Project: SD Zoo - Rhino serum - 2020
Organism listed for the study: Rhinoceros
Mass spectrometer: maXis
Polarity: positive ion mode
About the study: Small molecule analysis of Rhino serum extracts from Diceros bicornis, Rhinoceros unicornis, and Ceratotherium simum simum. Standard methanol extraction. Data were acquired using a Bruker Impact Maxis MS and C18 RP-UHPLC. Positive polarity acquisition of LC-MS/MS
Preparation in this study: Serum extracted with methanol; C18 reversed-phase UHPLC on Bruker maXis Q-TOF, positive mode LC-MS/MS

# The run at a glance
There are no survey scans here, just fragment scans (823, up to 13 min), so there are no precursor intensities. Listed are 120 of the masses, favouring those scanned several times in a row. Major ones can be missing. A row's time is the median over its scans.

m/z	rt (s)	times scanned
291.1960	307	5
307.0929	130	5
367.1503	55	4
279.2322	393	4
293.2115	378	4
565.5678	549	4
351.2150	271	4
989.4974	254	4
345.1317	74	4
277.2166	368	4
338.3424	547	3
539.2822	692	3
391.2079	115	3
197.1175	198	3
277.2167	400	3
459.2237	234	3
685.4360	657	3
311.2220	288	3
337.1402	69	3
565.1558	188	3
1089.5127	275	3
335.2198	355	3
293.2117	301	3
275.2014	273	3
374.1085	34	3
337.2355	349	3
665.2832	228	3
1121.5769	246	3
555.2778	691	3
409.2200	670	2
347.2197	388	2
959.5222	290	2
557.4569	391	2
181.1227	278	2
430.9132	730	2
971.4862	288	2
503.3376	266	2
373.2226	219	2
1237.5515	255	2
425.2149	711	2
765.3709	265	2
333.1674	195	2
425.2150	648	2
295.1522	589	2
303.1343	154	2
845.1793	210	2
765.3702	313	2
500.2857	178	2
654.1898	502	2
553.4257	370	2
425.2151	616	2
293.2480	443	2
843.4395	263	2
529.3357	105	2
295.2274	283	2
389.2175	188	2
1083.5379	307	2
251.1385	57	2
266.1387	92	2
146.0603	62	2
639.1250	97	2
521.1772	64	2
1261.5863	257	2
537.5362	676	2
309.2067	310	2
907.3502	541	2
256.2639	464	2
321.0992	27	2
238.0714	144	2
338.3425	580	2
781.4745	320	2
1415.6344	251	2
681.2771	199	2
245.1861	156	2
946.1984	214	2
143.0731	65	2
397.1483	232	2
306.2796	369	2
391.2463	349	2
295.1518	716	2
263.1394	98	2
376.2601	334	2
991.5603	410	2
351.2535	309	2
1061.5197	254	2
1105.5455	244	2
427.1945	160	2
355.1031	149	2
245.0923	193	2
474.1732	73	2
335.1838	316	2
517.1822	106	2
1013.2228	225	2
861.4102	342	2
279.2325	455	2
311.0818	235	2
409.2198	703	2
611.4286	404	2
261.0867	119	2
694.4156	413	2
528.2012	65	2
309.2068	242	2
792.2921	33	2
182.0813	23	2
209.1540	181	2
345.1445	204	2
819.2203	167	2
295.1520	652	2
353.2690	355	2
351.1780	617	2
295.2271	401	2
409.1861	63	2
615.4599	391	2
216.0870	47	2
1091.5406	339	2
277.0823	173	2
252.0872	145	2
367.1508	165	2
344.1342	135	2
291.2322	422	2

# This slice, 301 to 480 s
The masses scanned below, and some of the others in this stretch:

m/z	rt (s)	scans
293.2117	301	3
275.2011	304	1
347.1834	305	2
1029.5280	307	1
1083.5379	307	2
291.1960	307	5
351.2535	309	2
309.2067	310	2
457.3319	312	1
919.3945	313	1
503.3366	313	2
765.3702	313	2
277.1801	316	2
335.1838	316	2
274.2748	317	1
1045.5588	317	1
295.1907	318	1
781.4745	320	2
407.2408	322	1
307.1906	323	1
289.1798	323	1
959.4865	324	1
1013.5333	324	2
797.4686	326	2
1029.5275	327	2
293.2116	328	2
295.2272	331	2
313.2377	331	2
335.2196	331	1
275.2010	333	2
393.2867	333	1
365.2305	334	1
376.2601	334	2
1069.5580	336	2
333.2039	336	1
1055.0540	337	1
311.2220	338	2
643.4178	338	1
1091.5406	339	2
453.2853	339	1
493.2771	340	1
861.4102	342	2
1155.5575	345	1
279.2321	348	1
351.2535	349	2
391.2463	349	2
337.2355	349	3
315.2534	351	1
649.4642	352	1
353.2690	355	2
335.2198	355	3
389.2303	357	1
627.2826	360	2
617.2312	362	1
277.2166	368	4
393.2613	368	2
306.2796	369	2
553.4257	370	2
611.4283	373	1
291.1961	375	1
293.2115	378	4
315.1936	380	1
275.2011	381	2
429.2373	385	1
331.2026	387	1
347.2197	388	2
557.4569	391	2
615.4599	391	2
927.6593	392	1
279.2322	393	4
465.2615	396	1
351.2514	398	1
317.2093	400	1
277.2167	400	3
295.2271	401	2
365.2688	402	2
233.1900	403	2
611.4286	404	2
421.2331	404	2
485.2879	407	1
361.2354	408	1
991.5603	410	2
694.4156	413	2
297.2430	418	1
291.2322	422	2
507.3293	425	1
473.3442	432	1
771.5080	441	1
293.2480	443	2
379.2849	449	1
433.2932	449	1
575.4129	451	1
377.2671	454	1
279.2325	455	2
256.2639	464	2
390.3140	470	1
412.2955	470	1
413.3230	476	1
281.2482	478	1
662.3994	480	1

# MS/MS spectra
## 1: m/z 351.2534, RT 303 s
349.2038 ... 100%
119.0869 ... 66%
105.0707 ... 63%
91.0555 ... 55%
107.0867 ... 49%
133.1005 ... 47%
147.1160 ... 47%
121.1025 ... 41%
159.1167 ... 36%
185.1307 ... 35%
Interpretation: Ion formula C21H35O4+; adduct and structure open.
Candidates, with the chance of each:
  Tetrahydrocorticosterone, CC12CC(O)C3C(CCC4CC(O)CCC43C)C1CCC2C(=O)CO as [M+H]+ (0.10)
  Pregnanetriolone, CC(O)C1(O)CCC2C3CCC4CC(O)CCC4(C)C3C(=O)CC21C as [M+H]+ (0.06)
  Beta-Cortol, CC12CCC(O)CC1CCC1C2C(O)CC2(C)C1CCC2(O)C(O)CO as [M+H-H2O]+ (0.06)
  none of these (0.78)
Peak assignments:
  159.1167 C12H15+
  121.1025 C9H13+
  119.0869 C9H11+
  107.0867 C8H11+
  105.0707 C8H9+
  91.0555 C7H7+

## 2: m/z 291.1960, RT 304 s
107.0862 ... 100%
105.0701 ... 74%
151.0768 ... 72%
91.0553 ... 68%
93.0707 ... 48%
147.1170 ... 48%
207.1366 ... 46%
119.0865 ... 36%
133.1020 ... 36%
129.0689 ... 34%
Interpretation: Ion formula C18H27O3+; adduct and structure open.
Candidates for C18H26O3 [M+H]+, with the chance of each:
  CCC=CC=C1C(=O)C=CC1CCCCCCCC(=O)O (0.22)
  none of these (0.78)
Peak assignments:
  151.0768 C9H11O2+
  147.1170 C11H15+
  133.1020 C10H13+
  119.0865 C9H11+
  107.0862 C8H11+
  105.0701 C8H9+
  93.0707 C7H9+
  91.0553 C7H7+

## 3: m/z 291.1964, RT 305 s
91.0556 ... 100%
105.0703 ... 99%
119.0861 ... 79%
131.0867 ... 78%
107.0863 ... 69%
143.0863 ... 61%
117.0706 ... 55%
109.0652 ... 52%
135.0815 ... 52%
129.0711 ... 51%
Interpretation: Ion formula C18H27O3+; adduct and structure open.
Candidates for C18H26O3 [M+H]+, with the chance of each:
  CCC=CC=C1C(=O)C=CC1CCCCCCCC(=O)O (0.22)
  none of these (0.78)
Peak assignments:
  143.0863 C11H11+
  135.0815 C9H11O+
  131.0867 C10H11+
  129.0711 C10H9+
  119.0861 C9H11+
  117.0706 C9H9+
  109.0652 C7H9O+
  107.0863 C8H11+
  105.0703 C8H9+

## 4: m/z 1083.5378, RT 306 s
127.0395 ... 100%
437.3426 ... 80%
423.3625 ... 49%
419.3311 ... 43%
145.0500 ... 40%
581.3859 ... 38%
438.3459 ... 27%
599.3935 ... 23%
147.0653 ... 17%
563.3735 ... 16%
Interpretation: Tentatively CC1=C(O)C(=O)CC(OC2CC(C)(C)CC3C4=CCC5C6(C)CCC(OC7OC(C(=O)O)C(O)C(O)C7OC7OC(CO)C(O)C(O)C7OC7OC(C)C(O)C(O)C7O)C(C)(CO)C6CCC5(C)C4(C)CCC23C=O)O1 or a related isomer (C54H82O22, [M+H]+).
Candidates, with the chance of each:
  CC1=C(O)C(=O)CC(OC2CC(C)(C)CC3C4=CCC5C6(C)CCC(OC7OC(C(=O)O)C(O)C(O)C7OC7OC(CO)C(O)C(O)C7OC7OC(C)C(O)C(O)C7O)C(C)(CO)C6CCC5(C)C4(C)CCC23C=O)O1 as [M+H]+ (0.16)
  CC1OC(OC2C(OC3C(OC4CCC5(C)C(CCC6(C)C5CC=C5C7CC(C)(COC8OC(CO)C(O)C(O)C8O)CC(=O)C7(C)CCC56C)C4(C)CO)OC(C(=O)O)C(O)C3O)OC(CO)C(O)C2O)C(O)C(O)C1O as [M+H-2H2O]+ (0.03)
  none of these (0.81)
Peak assignments:
  437.3426 C30H45O2+
  423.3625 C30H47O+
  419.3311 C30H43O+
  147.0653 C6H11O4+
  145.0500 C6H9O4+
  127.0395 C6H7O3+

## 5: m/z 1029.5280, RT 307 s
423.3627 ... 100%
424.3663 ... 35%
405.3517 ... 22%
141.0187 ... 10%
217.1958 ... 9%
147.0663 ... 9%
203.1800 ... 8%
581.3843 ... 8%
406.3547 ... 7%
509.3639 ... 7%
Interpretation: [M+H]+ of C51H80O21: Pisumsaponin I, CC1OC(OC2C(OC3C(OC4CCC5(C)C(CCC6(C)C5CC=C5C7CC(C)(C)CC(OC(=O)CC(=O)O)C7(C)CCC56C)C4(C)CO)OC(C(=O)O)C(O)C3O)OC(CO)C(O)C2O)C(O)C(O)C1O, or an isomer much like it.
Peak assignments:
  581.3843 C36H53O6+
  509.3639 C33H49O4+
  423.3627 C30H47O+
  405.3517 C30H45+
  217.1958 C16H25+
  203.1800 C15H23+
  147.0663 C6H11O4+
  141.0187 C6H5O4+

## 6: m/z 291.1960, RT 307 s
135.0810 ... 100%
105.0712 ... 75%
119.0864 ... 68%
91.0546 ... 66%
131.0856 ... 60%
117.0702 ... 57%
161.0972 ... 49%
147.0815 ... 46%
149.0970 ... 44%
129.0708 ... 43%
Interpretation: Ion formula C18H27O3+; adduct and structure open.
Candidates for C18H26O3 [M+H]+, with the chance of each:
  CCC=CC=C1C(=O)C=CC1CCCCCCCC(=O)O (0.22)
  none of these (0.78)
Peak assignments:
  161.0972 C11H13O+
  149.0970 C10H13O+
  147.0815 C10H11O+
  135.0810 C9H11O+
  131.0856 C10H11+
  129.0708 C10H9+
  119.0864 C9H11+
  117.0702 C9H9+
  105.0712 C8H9+
  91.0546 C7H7+

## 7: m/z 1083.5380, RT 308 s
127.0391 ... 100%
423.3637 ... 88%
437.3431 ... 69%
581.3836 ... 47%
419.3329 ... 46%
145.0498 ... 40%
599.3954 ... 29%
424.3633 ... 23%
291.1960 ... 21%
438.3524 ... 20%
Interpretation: Ion formula probably C54H83O22+.
Candidates for C54H82O22 [M+H]+, with the chance of each:
  CC1=C(O)C(=O)CC(OC2CC(C)(C)CC3C4=CCC5C6(C)CCC(OC7OC(C(=O)O)C(O)C(O)C7OC7OC(CO)C(O)C(O)C7OC7OC(C)C(O)C(O)C7O)C(C)(CO)C6CCC5(C)C4(C)CCC23C=O)O1 (0.08)
  AzIII, CC1=C(O)C(=O)CC(OC2CC(C)(C)CC3C4=CCC5C6(C)CCC(OC7OC(C(=O)O)C(O)C(O)C7OC7OC(C(=O)O)C(O)C(O)C7OC7OC(C)C(O)C(O)C7O)C(C)(CO)C6CCC5(C)C4(C)CCC23C)O1 (0.08)
  none of these (0.84)
Peak assignments:
  599.3954 C36H55O7+
  438.3524 C30H46O2+•
  437.3431 C30H45O2+
  423.3637 C30H47O+
  419.3329 C30H43O+
  291.1960 C18H27O3+
  145.0498 C6H9O4+
  127.0391 C6H7O3+

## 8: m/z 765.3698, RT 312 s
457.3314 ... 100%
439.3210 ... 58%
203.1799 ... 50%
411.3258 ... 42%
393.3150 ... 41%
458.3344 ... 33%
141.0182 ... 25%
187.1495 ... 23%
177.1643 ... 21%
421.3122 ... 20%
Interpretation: No formula scored well. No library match.

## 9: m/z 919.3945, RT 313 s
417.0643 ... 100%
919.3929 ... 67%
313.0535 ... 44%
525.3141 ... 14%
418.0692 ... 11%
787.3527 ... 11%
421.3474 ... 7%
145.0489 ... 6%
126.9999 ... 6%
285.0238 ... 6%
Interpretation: Ion formula probably C44H64NaO19+.
Peak assignments:
  919.3929 C44H64NaO19+ (precursor)
  787.3527 C39H56NaO15+
  417.0643 C14H18NaO13+
  313.0535 C11H14NaO9+
  285.0238 C9H10NaO9+
  126.9999 C3H4NaO4+

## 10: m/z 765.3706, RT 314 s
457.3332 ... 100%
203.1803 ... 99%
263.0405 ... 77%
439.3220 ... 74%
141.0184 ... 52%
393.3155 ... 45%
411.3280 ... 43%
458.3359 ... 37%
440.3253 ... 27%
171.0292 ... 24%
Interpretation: No formula scored well. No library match.

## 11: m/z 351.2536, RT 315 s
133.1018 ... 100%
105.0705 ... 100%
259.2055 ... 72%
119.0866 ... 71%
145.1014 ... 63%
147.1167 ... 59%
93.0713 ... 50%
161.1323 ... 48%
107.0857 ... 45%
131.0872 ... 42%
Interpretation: Ion C21H35O4+, likely [M+H]+ of C21H34O4; structure open.
Peak assignments:
  161.1323 C12H17+
  147.1167 C11H15+
  145.1014 C11H13+
  133.1018 C10H13+
  119.0866 C9H11+
  107.0857 C8H11+
  105.0705 C8H9+

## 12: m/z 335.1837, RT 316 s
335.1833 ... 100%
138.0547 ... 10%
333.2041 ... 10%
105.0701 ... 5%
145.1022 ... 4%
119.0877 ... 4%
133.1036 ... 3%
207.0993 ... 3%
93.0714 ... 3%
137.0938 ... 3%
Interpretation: Low-mass fragments fit 145.1022 C11H13+, 105.0701 C8H9+. No formula scored well. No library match.

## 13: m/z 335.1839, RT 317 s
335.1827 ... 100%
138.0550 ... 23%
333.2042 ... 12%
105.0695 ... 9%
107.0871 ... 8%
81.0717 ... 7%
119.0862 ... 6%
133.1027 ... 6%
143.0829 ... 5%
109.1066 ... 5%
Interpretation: Ion formula probably C17H28NaO5+.

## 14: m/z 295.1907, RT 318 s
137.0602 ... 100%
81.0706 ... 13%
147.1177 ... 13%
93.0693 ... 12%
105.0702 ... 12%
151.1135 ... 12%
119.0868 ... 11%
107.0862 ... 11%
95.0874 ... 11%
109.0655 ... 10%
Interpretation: Ion C17H27O4+, likely [M+H]+ of C17H26O4; structure open.
Peak assignments:
  147.1177 C11H15+
  137.0602 C8H9O2+
  119.0868 C9H11+
  109.0655 C7H9O+
  107.0862 C8H11+
  105.0702 C8H9+
  93.0693 C7H9+
  81.0706 C6H9+

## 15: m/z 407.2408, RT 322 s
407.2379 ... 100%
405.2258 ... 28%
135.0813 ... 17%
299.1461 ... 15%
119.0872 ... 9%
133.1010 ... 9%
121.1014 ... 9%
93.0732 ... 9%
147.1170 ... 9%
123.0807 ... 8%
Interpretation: Low-mass fragments fit 147.1170 C11H15+, 135.0813 C9H11O+, 123.0807 C8H11O+, 121.1014 C9H13+. No formula scored well. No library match.

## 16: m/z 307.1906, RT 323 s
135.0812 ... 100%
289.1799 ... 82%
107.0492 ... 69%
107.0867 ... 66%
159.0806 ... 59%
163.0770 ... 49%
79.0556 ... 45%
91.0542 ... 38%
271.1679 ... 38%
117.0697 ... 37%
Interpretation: A weak lead: FA 18:5;O2, C18H26O4, [M+H]+.
Peak assignments:
  289.1799 C18H25O3+ loss of H2O
  163.0770 C10H11O2+
  159.0806 C11H11O+
  135.0812 C9H11O+
  117.0697 C9H9+
  107.0867 C8H11+
  107.0492 C7H7O+
  91.0542 C7H7+

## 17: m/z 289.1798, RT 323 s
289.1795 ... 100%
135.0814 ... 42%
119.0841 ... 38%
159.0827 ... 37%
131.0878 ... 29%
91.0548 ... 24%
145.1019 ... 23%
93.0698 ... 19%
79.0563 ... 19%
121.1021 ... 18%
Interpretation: Elutes with scan 16, and together they fit one molecule, C18H26O4, as [M+H]+ there and [M+H-H2O]+ here. That would make the ion C18H25O3+.

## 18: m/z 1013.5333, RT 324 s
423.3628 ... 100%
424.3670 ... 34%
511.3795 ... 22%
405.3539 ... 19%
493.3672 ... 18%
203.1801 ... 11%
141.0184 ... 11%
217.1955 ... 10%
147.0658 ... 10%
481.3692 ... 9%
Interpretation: Ion C51H81O20+, likely [M+H]+ of C51H80O20; structure open. Class: Prenol lipids.
Candidates for C51H80O20 [M+H]+, with the chance of each:
  CC1OC(OC2C(OC3C(OC4CCC5(C)C(CCC6(C)C5CC=C5C7CC(C)(C)CC(OC=CC(=O)O)C7(C)CCC56C)C4(C)CO)OC(C(=O)O)C(O)C3O)OC(CO)C(O)C2O)C(O)C(O)C1O (0.45)
  none of these (0.55)
Peak assignments:
  511.3795 C33H51O4+
  481.3692 C32H49O3+
  423.3628 C30H47O+
  405.3539 C30H45+
  217.1955 C16H25+
  203.1801 C15H23+
  147.0658 C6H11O4+
  141.0184 C6H5O4+

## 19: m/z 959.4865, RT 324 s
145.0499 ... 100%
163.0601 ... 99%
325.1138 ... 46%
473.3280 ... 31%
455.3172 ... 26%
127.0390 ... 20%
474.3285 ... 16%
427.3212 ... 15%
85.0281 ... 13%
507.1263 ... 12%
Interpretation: Ion C47H75O20+, likely [M+H]+ of C47H74O20; structure open.
Peak assignments:
  507.1263 C34H19O5+
  474.3285 C36H42+•
  473.3280 C29H45O5+
  455.3172 C29H43O4+
  427.3212 C28H43O3+
  325.1138 C12H21O10+
  163.0601 C6H11O5+
  145.0499 C6H9O4+
  127.0390 C6H7O3+
  85.0281 C4H5O2+

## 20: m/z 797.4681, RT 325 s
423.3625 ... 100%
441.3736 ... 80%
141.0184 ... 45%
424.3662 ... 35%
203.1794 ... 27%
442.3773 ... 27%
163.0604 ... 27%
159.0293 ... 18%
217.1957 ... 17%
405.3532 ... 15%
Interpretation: Tentatively Soyasaponin III, CC1(C)CC(O)C2(C)CCC3(C)C(=CCC4C5(C)CCC(OC6OC(C(=O)O)C(O)C(O)C6OC6OC(CO)C(O)C(O)C6O)C(C)(CO)C5CCC43C)C2C1 or a related isomer (C42H68O14, [M+H]+). Class: Prenol lipids.
Peak assignments:
  441.3736 C30H49O2+
  423.3625 C30H47O+
  405.3532 C30H45+
  217.1957 C16H25+
  203.1794 C15H23+
  163.0604 C6H11O5+
  159.0293 C6H7O5+
  141.0184 C6H5O4+

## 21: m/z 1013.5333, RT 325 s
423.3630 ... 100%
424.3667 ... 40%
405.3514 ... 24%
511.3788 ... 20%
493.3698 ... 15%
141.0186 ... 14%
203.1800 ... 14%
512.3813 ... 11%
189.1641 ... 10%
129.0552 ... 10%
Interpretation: Ion C51H81O20+, likely [M+H]+ of C51H80O20; structure open.
Candidates for C51H80O20 [M+H]+, with the chance of each:
  CC1OC(OC2C(OC3C(OC4CCC5(C)C(CCC6(C)C5CC=C5C7CC(C)(C)CC(OC=CC(=O)O)C7(C)CCC56C)C4(C)CO)OC(C(=O)O)C(O)C3O)OC(CO)C(O)C2O)C(O)C(O)C1O (0.45)
  none of these (0.55)
Peak assignments:
  511.3788 C33H51O4+
  493.3698 C33H49O3+
  423.3630 C30H47O+
  203.1800 C15H23+
  189.1641 C14H21+
  141.0186 C6H5O4+
  129.0552 C6H9O3+

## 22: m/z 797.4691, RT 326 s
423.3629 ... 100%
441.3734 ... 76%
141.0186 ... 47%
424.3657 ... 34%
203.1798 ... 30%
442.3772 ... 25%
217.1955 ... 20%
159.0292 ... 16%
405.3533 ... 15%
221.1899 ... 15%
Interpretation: Tentatively Soyasaponin III, CC1(C)CC(O)C2(C)CCC3(C)C(=CCC4C5(C)CCC(OC6OC(C(=O)O)C(O)C(O)C6OC6OC(CO)C(O)C(O)C6O)C(C)(CO)C5CCC43C)C2C1 or a related isomer (C42H68O14, [M+H]+).
Peak assignments:
  441.3734 C30H49O2+
  423.3629 C30H47O+
  405.3533 C30H45+
  217.1955 C16H25+
  203.1798 C15H23+
  159.0292 C6H7O5+
  141.0186 C6H5O4+

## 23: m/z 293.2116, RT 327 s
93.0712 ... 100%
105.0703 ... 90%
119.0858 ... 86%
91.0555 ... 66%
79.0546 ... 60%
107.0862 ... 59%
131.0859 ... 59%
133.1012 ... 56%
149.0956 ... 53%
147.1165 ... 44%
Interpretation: Ion C18H29O3+, likely [M+H]+ of C18H28O3; structure open.
Peak assignments:
  147.1165 C11H15+
  133.1012 C10H13+
  131.0859 C10H11+
  119.0858 C9H11+
  107.0862 C8H11+
  105.0703 C8H9+
  93.0712 C7H9+
  91.0555 C7H7+
  79.0546 C6H7+

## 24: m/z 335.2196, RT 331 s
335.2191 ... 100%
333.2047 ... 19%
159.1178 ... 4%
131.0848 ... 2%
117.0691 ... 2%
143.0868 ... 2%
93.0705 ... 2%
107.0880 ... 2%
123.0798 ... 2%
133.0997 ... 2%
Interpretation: Ion formula probably C18H32NaO4+.

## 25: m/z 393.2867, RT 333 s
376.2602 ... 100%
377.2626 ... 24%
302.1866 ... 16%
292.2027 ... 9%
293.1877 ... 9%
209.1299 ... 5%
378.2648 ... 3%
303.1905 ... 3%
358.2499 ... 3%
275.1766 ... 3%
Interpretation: Tentatively CC(C)(C)C(=O)Nc1cc(NC(=O)C(C)(C)C)cc(NC(=O)C(C)(C)C)c1 (C21H33N3O3, [M+NH4]+).
Candidates for C21H33N3O3 [M+NH4]+, with the chance of each:
  CC(C)(C)C(=O)Nc1cc(NC(=O)C(C)(C)C)cc(NC(=O)C(C)(C)C)c1 (0.67)
  N-[3,5-bis(2-methylbutanoylamino)phenyl]-2-methylbutanamide, CCC(C)C(=O)Nc1cc(NC(=O)C(C)CC)cc(NC(=O)C(C)CC)c1 (0.05)
  none of these (0.28)
Peak assignments:
  376.2602 C21H34N3O3+ loss of NH3
  293.1877 C16H25N2O3+
  292.2027 C16H26N3O2+
  209.1299 C11H17N2O2+

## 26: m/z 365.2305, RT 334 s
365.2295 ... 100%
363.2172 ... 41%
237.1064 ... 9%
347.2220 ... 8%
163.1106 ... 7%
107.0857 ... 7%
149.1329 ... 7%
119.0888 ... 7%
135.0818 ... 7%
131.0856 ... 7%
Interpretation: Ion formula probably C19H34NaO5+.

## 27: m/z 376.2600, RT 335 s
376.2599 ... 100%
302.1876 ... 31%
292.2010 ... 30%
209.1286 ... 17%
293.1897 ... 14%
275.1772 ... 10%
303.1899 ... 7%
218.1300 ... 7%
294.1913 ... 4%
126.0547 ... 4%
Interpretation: Appears at about the same time as scan 25, and the two masses fit one molecule, C21H33N3O3, as [M+NH4]+ there and [M+H]+ here. [M+H]+ of C21H33N3O3, probably CC(C)(C)C(=O)Nc1cc(NC(=O)C(C)(C)C)cc(NC(=O)C(C)(C)C)c1. Class: Benzene and substituted derivatives.
Candidates for C21H33N3O3 [M+H]+, with the chance of each:
  CC(C)(C)C(=O)Nc1cc(NC(=O)C(C)(C)C)cc(NC(=O)C(C)(C)C)c1 (0.70)
  none of these (0.30)
Peak assignments:
  376.2599 C21H34N3O3+ (precursor)
  302.1876 C17H24N3O2+ loss of C4H10O
  293.1897 C19H23N3+•
  275.1772 C16H23N2O2+ from *c1cc(NC(=O)C(C)(C)C)cc(NC(=O)C(C)(C)C)c1
  218.1300 C12H16N3O+
  209.1286 C11H17N2O2+
  126.0547 C6H8NO2+

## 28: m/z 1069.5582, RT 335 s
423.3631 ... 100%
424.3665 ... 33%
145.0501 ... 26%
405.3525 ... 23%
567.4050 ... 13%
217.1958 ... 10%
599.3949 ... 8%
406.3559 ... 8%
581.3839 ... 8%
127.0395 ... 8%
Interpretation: Likely Soyasaponin bg, CC1=C(O)C(=O)CC(OC2CC(C)(C)CC3C4=CCC5C6(C)CCC(OC7OC(C(=O)O)C(O)C(O)C7OC7OC(CO)C(O)C(O)C7OC7OC(C)C(O)C(O)C7O)C(C)(CO)C6CCC5(C)C4(C)CCC23C)O1 or a close isomer (C54H84O21, [M+H]+).
Peak assignments:
  599.3949 C36H55O7+
  423.3631 C30H47O+
  405.3525 C30H45+
  217.1958 C16H25+
  145.0501 C6H9O4+
  127.0395 C6H7O3+

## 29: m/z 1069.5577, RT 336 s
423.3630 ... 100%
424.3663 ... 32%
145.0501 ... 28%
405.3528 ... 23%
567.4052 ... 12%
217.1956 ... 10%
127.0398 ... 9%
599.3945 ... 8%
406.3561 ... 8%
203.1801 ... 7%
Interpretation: Likely Soyasaponin bg, CC1=C(O)C(=O)CC(OC2CC(C)(C)CC3C4=CCC5C6(C)CCC(OC7OC(C(=O)O)C(O)C(O)C7OC7OC(CO)C(O)C(O)C7OC7OC(C)C(O)C(O)C7O)C(C)(CO)C6CCC5(C)C4(C)CCC23C)O1 or a close isomer (C54H84O21, [M+H]+).
Peak assignments:
  599.3945 C36H55O7+
  423.3630 C30H47O+
  405.3528 C30H45+
  217.1956 C16H25+
  203.1801 C15H23+
  145.0501 C6H9O4+
  127.0398 C6H7O3+

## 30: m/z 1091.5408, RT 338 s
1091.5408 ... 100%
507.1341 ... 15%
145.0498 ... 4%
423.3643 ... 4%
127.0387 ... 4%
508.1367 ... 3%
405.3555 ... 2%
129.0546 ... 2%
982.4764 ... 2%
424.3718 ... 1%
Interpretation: Appears at about the same time as scan 28, and together they fit one molecule, C54H84O21, as [M+H]+ there and [M+Na]+ here. Likely Soyasaponin bg, CC1=C(O)C(=O)CC(OC2CC(C)(C)CC3C4=CCC5C6(C)CCC(OC7OC(C(=O)O)C(O)C(O)C7OC7OC(CO)C(O)C(O)C7OC7OC(C)C(O)C(O)C7O)C(C)(CO)C6CCC5(C)C4(C)CCC23C)O1 or a close isomer (C54H84O21, [M+Na]+). Class: Prenol lipids.
Peak assignments:
  1091.5408 C54H84NaO21+ (precursor)
  982.4764 C47H75NaO20+•
  507.1341 C18H28NaO15+
  424.3718 C30H48O+•
  423.3643 C30H47O+
  145.0498 C6H9O4+
  129.0546 C6H9O3+
  127.0387 C6H7O3+

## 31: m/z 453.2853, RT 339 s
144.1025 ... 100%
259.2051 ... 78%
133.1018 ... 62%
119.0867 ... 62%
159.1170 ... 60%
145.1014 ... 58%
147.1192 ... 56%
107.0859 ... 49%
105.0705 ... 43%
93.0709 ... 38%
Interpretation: Ion formula probably C25H41O7+.
Peak assignments:
  159.1170 C12H15+
  145.1014 C11H13+
  133.1018 C10H13+
  119.0867 C9H11+
  107.0859 C8H11+
  105.0705 C8H9+
  93.0709 C7H9+

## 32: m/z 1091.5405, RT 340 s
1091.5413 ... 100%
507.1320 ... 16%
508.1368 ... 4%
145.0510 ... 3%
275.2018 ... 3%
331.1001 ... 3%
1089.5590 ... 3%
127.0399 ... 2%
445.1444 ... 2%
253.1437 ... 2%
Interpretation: Appears at about the same time as scan 28, and the two masses fit one molecule, C54H84O21, as [M+H]+ there and [M+Na]+ here. Likely Soyasaponin bg, CC1=C(O)C(=O)CC(OC2CC(C)(C)CC3C4=CCC5C6(C)CCC(OC7OC(C(=O)O)C(O)C(O)C7OC7OC(CO)C(O)C(O)C7OC7OC(C)C(O)C(O)C7O)C(C)(CO)C6CCC5(C)C4(C)CCC23C)O1 or a close isomer (C54H84O21, [M+Na]+).
Peak assignments:
  1091.5413 C54H84NaO21+ (precursor)
  331.1001 C12H20NaO9+
  275.2018 C18H27O2+
  253.1437 C14H21O4+
  145.0510 C6H9O4+
  127.0399 C6H7O3+

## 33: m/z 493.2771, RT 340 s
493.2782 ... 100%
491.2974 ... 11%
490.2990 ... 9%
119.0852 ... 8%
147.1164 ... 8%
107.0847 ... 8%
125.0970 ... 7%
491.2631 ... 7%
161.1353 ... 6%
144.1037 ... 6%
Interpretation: Ion formula probably C25H42NaO8+.

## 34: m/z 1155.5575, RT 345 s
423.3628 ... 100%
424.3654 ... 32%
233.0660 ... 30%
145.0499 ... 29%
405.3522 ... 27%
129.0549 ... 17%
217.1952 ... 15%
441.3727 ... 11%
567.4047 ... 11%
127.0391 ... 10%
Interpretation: Ion formula probably C57H87O24+.
Peak assignments:
  423.3628 C30H47O+
  405.3522 C30H45+
  233.0660 C9H13O7+
  217.1952 C16H25+
  145.0499 C6H9O4+
  129.0549 C6H9O3+
  127.0391 C6H7O3+

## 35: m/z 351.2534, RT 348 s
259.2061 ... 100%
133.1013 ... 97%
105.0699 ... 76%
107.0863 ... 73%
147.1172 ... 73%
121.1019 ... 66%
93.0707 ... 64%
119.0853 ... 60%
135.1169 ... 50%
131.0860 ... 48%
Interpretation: Ion C21H35O4+, likely [M+H]+ of C21H34O4; structure open.
Peak assignments:
  259.2061 C18H27O+ loss of C3H8O3
  147.1172 C11H15+
  135.1169 C10H15+
  133.1013 C10H13+
  131.0860 C10H11+
  121.1019 C9H13+
  119.0853 C9H11+
  107.0863 C8H11+
  105.0699 C8H9+
  93.0707 C7H9+

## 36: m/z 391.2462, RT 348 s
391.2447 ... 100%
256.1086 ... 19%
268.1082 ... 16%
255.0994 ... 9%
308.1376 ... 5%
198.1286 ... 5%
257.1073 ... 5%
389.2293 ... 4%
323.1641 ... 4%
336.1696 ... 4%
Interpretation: No formula scored well. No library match.

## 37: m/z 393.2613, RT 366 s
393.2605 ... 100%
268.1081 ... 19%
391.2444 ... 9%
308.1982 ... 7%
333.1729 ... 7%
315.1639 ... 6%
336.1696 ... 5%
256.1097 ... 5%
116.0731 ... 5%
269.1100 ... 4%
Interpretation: No formula scored well. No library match.

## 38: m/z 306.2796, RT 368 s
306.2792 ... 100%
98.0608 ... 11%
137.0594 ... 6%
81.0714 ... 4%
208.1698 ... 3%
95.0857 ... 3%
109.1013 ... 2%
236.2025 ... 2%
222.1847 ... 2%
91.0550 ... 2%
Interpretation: Ion formula probably C20H36NO+.
Candidates for C20H35NO [M+H]+, with the chance of each:
  Euglenophycin, CCCC=CCCC=CC=CC1CCCC(CCCCO)N1 (0.09)
  Clavepictine B, CCCCCCC=CC=CC1CCCC2CCC(O)C(C)N12 (0.03)
  none of these (0.88)
Peak assignments:
  306.2792 C20H36NO+ (precursor)
  236.2025 C15H26NO+ loss of C5H10
  208.1698 C13H22NO+ loss of C7H14
  109.1013 C8H13+
  98.0608 C5H8NO+
  95.0857 C7H11+
  91.0550 C7H7+

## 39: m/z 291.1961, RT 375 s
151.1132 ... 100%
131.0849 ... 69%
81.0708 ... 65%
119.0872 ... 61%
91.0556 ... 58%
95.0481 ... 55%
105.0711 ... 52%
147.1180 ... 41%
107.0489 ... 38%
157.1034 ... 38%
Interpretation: Ion formula C18H27O3+; adduct and structure open. A better scan would help confirm this.

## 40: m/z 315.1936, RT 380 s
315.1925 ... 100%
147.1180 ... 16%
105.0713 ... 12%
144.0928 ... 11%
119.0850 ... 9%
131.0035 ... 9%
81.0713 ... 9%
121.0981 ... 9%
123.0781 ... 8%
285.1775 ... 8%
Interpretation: Ion formula probably C18H28NaO3+.
Peak assignments:
  315.1925 C18H28NaO3+ (precursor)
  147.1180 C11H15+
  123.0781 C6H12NaO+
  119.0850 C9H11+
  105.0713 C8H9+

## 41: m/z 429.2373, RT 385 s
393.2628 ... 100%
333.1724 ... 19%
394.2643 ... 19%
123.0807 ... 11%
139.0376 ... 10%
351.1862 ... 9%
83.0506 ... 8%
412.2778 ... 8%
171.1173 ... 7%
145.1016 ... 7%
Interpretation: Losses from the precursor: HCl to 393.2628. Low-mass fragments fit 171.1173 C13H15+, 145.1016 C11H13+, 123.0807 C8H11O+. No formula scored well. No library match.

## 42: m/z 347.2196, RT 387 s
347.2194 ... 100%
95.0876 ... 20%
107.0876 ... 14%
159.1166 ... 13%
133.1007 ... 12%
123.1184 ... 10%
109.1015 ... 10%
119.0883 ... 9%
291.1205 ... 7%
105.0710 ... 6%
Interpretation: Ion formula C19H32NaO4+; adduct and structure open. Another ion of the same compound would help confirm this.

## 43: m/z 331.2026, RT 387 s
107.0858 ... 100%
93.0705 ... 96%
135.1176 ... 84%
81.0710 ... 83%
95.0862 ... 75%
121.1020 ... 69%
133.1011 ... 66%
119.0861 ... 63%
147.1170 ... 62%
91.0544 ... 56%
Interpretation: Low-mass fragments fit 147.1170 C11H15+, 135.1176 C10H15+, 133.1011 C10H13+, 121.1020 C9H13+, 119.0861 C9H11+, 107.0858 C8H11+, 95.0862 C7H11+, 93.0705 C7H9+, 91.0544 C7H7+. Candidate ion formulas, none certain: C19H27N2O3+ 0.24. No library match.

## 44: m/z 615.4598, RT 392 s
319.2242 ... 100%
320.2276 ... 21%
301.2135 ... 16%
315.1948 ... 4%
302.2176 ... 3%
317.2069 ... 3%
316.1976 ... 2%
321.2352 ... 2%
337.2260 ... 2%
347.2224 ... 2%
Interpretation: Ion formula C36H64NaO6+; adduct and structure open.

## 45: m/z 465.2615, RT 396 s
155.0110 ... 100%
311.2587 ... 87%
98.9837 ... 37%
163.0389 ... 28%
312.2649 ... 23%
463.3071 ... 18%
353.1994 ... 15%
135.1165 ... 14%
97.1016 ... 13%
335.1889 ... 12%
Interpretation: Ion formula probably C22H42O8P+.
Peak assignments:
  311.2587 C19H35O3+
  163.0389 C9H7O3+
  155.0110 C3H8O5P+
  135.1165 C10H15+
  98.9837 H4O4P+
  97.1016 C7H13+

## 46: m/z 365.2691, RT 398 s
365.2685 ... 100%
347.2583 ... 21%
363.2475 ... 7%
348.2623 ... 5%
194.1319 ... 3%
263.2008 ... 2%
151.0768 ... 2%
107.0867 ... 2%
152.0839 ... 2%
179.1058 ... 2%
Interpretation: Ion C22H37O4+, likely [M+H]+ of C22H36O4; structure open.
Peak assignments:
  365.2685 C22H37O4+ (precursor)
  347.2583 C22H35O3+ loss of H2O
  263.2008 C17H27O2+
  194.1319 C12H18O2+•
  151.0768 C9H11O2+
  107.0867 C8H11+

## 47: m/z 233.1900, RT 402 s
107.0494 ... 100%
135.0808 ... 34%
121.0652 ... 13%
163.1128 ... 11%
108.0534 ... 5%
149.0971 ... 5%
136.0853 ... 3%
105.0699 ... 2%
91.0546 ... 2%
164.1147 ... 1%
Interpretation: Ion formula C16H25O+; adduct and structure open.
Peak assignments:
  163.1128 C11H15O+ loss of C5H10
  149.0971 C10H13O+ loss of C6H12
  135.0808 C9H11O+ loss of C7H14
  121.0652 C8H9O+
  107.0494 C7H7O+

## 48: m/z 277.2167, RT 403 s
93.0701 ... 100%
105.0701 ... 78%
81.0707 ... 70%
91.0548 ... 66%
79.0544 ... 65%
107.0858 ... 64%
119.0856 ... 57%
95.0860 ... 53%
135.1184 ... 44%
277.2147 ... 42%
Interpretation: Ion formula C18H29O2+; adduct and structure open.
Peak assignments:
  277.2147 C18H29O2+ (precursor)
  119.0856 C9H11+
  107.0858 C8H11+
  105.0701 C8H9+
  95.0860 C7H11+
  93.0701 C7H9+
  91.0548 C7H7+
  81.0707 C6H9+
  79.0544 C6H7+

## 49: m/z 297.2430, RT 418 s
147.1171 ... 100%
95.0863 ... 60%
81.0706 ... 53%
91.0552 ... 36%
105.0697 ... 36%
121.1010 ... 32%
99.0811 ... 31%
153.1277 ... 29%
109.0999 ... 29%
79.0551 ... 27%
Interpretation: Ion C18H33O3+, likely [M+H]+ of C18H32O3; structure open.
Peak assignments:
  153.1277 C10H17O+
  147.1171 C11H15+
  121.1010 C9H13+
  105.0697 C8H9+
  99.0811 C6H11O+
  95.0863 C7H11+
  91.0552 C7H7+
  81.0706 C6H9+
  79.0551 C6H7+

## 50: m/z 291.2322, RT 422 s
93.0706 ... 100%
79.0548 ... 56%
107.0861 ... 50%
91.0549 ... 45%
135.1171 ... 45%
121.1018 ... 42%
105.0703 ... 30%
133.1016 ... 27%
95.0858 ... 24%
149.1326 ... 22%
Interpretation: Ion formula C19H31O2+; adduct and structure open.
Peak assignments:
  149.1326 C11H17+
  135.1171 C10H15+
  133.1016 C10H13+
  121.1018 C9H13+
  107.0861 C8H11+
  105.0703 C8H9+
  95.0858 C7H11+
  93.0706 C7H9+
  91.0549 C7H7+
  79.0548 C6H7+

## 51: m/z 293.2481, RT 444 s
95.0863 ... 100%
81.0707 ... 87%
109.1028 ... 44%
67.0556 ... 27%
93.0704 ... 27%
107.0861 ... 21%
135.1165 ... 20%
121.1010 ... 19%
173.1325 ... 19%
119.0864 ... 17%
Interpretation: A weak lead: FA 18:3 methyl ester, C19H32O2, [M+H]+.
Peak assignments:
  135.1165 C10H15+
  121.1010 C9H13+
  119.0864 C9H11+
  107.0861 C8H11+
  95.0863 C7H11+
  93.0704 C7H9+
  81.0707 C6H9+

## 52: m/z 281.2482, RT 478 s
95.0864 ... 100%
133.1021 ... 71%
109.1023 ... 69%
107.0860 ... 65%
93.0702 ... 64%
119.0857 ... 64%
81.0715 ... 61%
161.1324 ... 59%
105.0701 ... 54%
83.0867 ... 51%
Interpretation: Ion formula C18H33O2+; adduct and structure open.
Peak assignments:
  133.1021 C10H13+
  119.0857 C9H11+
  109.1023 C8H13+
  107.0860 C8H11+
  105.0701 C8H9+
  95.0864 C7H11+
  93.0702 C7H9+
  83.0867 C6H11+

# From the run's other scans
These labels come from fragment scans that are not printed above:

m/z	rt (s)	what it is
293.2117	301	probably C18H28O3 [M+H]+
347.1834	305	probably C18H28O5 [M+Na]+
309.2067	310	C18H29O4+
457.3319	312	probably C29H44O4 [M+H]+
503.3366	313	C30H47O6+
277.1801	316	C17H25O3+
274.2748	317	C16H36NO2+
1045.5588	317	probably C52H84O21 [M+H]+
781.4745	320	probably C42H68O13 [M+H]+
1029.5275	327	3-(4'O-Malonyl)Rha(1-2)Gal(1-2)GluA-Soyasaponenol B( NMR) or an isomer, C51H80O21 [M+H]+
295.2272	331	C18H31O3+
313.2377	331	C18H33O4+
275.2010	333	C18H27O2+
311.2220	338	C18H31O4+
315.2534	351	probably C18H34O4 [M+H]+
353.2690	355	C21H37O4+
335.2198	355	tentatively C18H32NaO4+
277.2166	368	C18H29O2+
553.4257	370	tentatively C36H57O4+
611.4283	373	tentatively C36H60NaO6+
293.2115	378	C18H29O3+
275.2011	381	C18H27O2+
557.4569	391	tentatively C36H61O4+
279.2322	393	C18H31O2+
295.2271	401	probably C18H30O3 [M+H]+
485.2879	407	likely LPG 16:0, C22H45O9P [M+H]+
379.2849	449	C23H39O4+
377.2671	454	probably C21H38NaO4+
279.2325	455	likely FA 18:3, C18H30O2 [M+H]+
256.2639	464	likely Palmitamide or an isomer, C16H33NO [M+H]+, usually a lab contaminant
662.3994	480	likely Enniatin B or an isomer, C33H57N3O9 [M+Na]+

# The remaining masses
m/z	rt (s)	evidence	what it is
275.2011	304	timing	probably [M+H-H2O]+ of the molecule that gives 293.2117 (C18H28O3)
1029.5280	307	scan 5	Pisumsaponin I or an isomer, C51H80O21 [M+H]+
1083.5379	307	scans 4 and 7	tentatively CC1=C(O)C(=O)CC(OC2CC(C)(C)CC3C4=CCC5C6(C)CCC(OC7OC(C(=O)O)C(O)C(O)C7OC7OC(CO)C(O)C(O)C7OC7OC(C)C(O)C(O)C7O)C(C)(CO)C6CCC5(C)C4(C)CCC23C=O)O1 or an isomer, C54H82O22 [M+H]+
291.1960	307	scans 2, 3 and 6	C18H27O3+
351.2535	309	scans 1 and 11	probably C21H34O4 [M+H]+
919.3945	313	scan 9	tentatively C44H64NaO19+
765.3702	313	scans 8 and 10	unlabelled
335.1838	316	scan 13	tentatively C17H28NaO5+
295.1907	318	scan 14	probably C17H26O4 [M+H]+
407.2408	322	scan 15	unlabelled
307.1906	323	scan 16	tentatively FA 18:5;O2, C18H26O4 [M+H]+
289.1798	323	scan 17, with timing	probably [M+H-H2O]+ of the molecule that gives 307.1906 (tentatively FA 18:5;O2)
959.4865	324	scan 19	probably C47H74O20 [M+H]+
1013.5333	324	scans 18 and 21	probably C51H80O20 [M+H]+
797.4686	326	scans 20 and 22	tentatively Soyasaponin III or an isomer, C42H68O14 [M+H]+
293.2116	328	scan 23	probably C18H28O3 [M+H]+
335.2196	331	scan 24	tentatively C18H32NaO4+
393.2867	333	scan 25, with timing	probably [M+NH4]+ of the molecule that gives 376.2601 (C21H33N3O3), usually a lab contaminant
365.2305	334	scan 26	tentatively C19H34NaO5+
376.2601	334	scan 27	likely CC(C)(C)C(=O)Nc1cc(NC(=O)C(C)(C)C)cc(NC(=O)C(C)(C)C)c1, C21H33N3O3 [M+H]+, usually a lab contaminant
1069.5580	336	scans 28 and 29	likely Soyasaponin bg or an isomer, C54H84O21 [M+H]+
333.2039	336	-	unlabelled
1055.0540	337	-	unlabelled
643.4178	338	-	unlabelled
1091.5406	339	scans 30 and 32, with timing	probably [M+Na]+ of the molecule that gives 1069.5580 (likely Soyasaponin bg or an isomer)
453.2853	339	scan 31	tentatively C25H41O7+
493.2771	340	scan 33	tentatively C25H42NaO8+
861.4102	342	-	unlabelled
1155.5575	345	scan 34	tentatively C57H87O24+
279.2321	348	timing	probably [M+H-2H2O]+ of the molecule that gives 315.2534 (C18H34O4)
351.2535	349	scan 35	probably C21H34O4 [M+H]+
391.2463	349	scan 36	unlabelled
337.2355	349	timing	probably [M+Na]+ of the molecule that gives 315.2534 (C18H34O4)
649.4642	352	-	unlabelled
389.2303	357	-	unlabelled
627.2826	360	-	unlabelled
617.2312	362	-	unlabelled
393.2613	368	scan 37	unlabelled
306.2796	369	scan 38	tentatively C20H36NO+
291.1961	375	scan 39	probably C18H27O3+
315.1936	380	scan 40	tentatively C18H28NaO3+
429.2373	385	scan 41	unlabelled
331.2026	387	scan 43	unlabelled
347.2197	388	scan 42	probably C19H32NaO4+
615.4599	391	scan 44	probably C36H64NaO6+
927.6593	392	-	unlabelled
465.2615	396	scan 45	tentatively C22H42O8P+
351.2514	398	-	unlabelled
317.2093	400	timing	probably [M+Na]+ of the molecule that gives 295.2271 (C18H30O3)
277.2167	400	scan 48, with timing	probably [M+H-H2O]+ of the molecule that gives 295.2271 (C18H30O3)
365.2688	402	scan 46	probably C22H36O4 [M+H]+
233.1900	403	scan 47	C16H25O+
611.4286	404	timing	probably [2M+Na]+ of the molecule that gives 295.2271 (C18H30O3)
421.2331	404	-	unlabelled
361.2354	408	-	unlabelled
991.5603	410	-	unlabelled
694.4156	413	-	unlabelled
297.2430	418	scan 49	probably C18H32O3 [M+H]+
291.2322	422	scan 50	C19H31O2+
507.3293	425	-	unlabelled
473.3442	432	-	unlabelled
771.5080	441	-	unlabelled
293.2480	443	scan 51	tentatively FA 18:3 methyl ester, C19H32O2 [M+H]+
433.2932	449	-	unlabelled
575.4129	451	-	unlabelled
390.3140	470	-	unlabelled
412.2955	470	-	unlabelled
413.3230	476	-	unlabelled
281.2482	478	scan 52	C18H33O2+

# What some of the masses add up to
- At 301 s, 2 masses probably come from one molecule, C18H28O3: 293.2117 [M+H]+ and 275.2011 [M+H-H2O]+.
- At 323 s, 2 masses probably come from one molecule, tentatively FA 18:5;O2 (C18H26O4): 307.1906 [M+H]+ and 289.1798 [M+H-H2O]+.
- At 334 s, 2 masses probably come from one molecule, likely CC(C)(C)C(=O)Nc1cc(NC(=O)C(C)(C)C)cc(NC(=O)C(C)(C)C)c1 (C21H33N3O3), usually a lab contaminant: 376.2601 [M+H]+ and 393.2867 [M+NH4]+.
- At 336 s, 2 masses probably come from one molecule, likely Soyasaponin bg or an isomer (C54H84O21): 1069.5580 [M+H]+ and 1091.5406 [M+Na]+.
- At 351 s, 3 masses probably come from one molecule, C18H34O4: 315.2534 [M+H]+, 337.2355 [M+Na]+ and 279.2321 [M+H-2H2O]+.
- At 401 s, 4 masses probably come from one molecule, C18H30O3: 295.2271 [M+H]+, 317.2093 [M+Na]+, 277.2167 [M+H-H2O]+ and 611.4286 [2M+Na]+.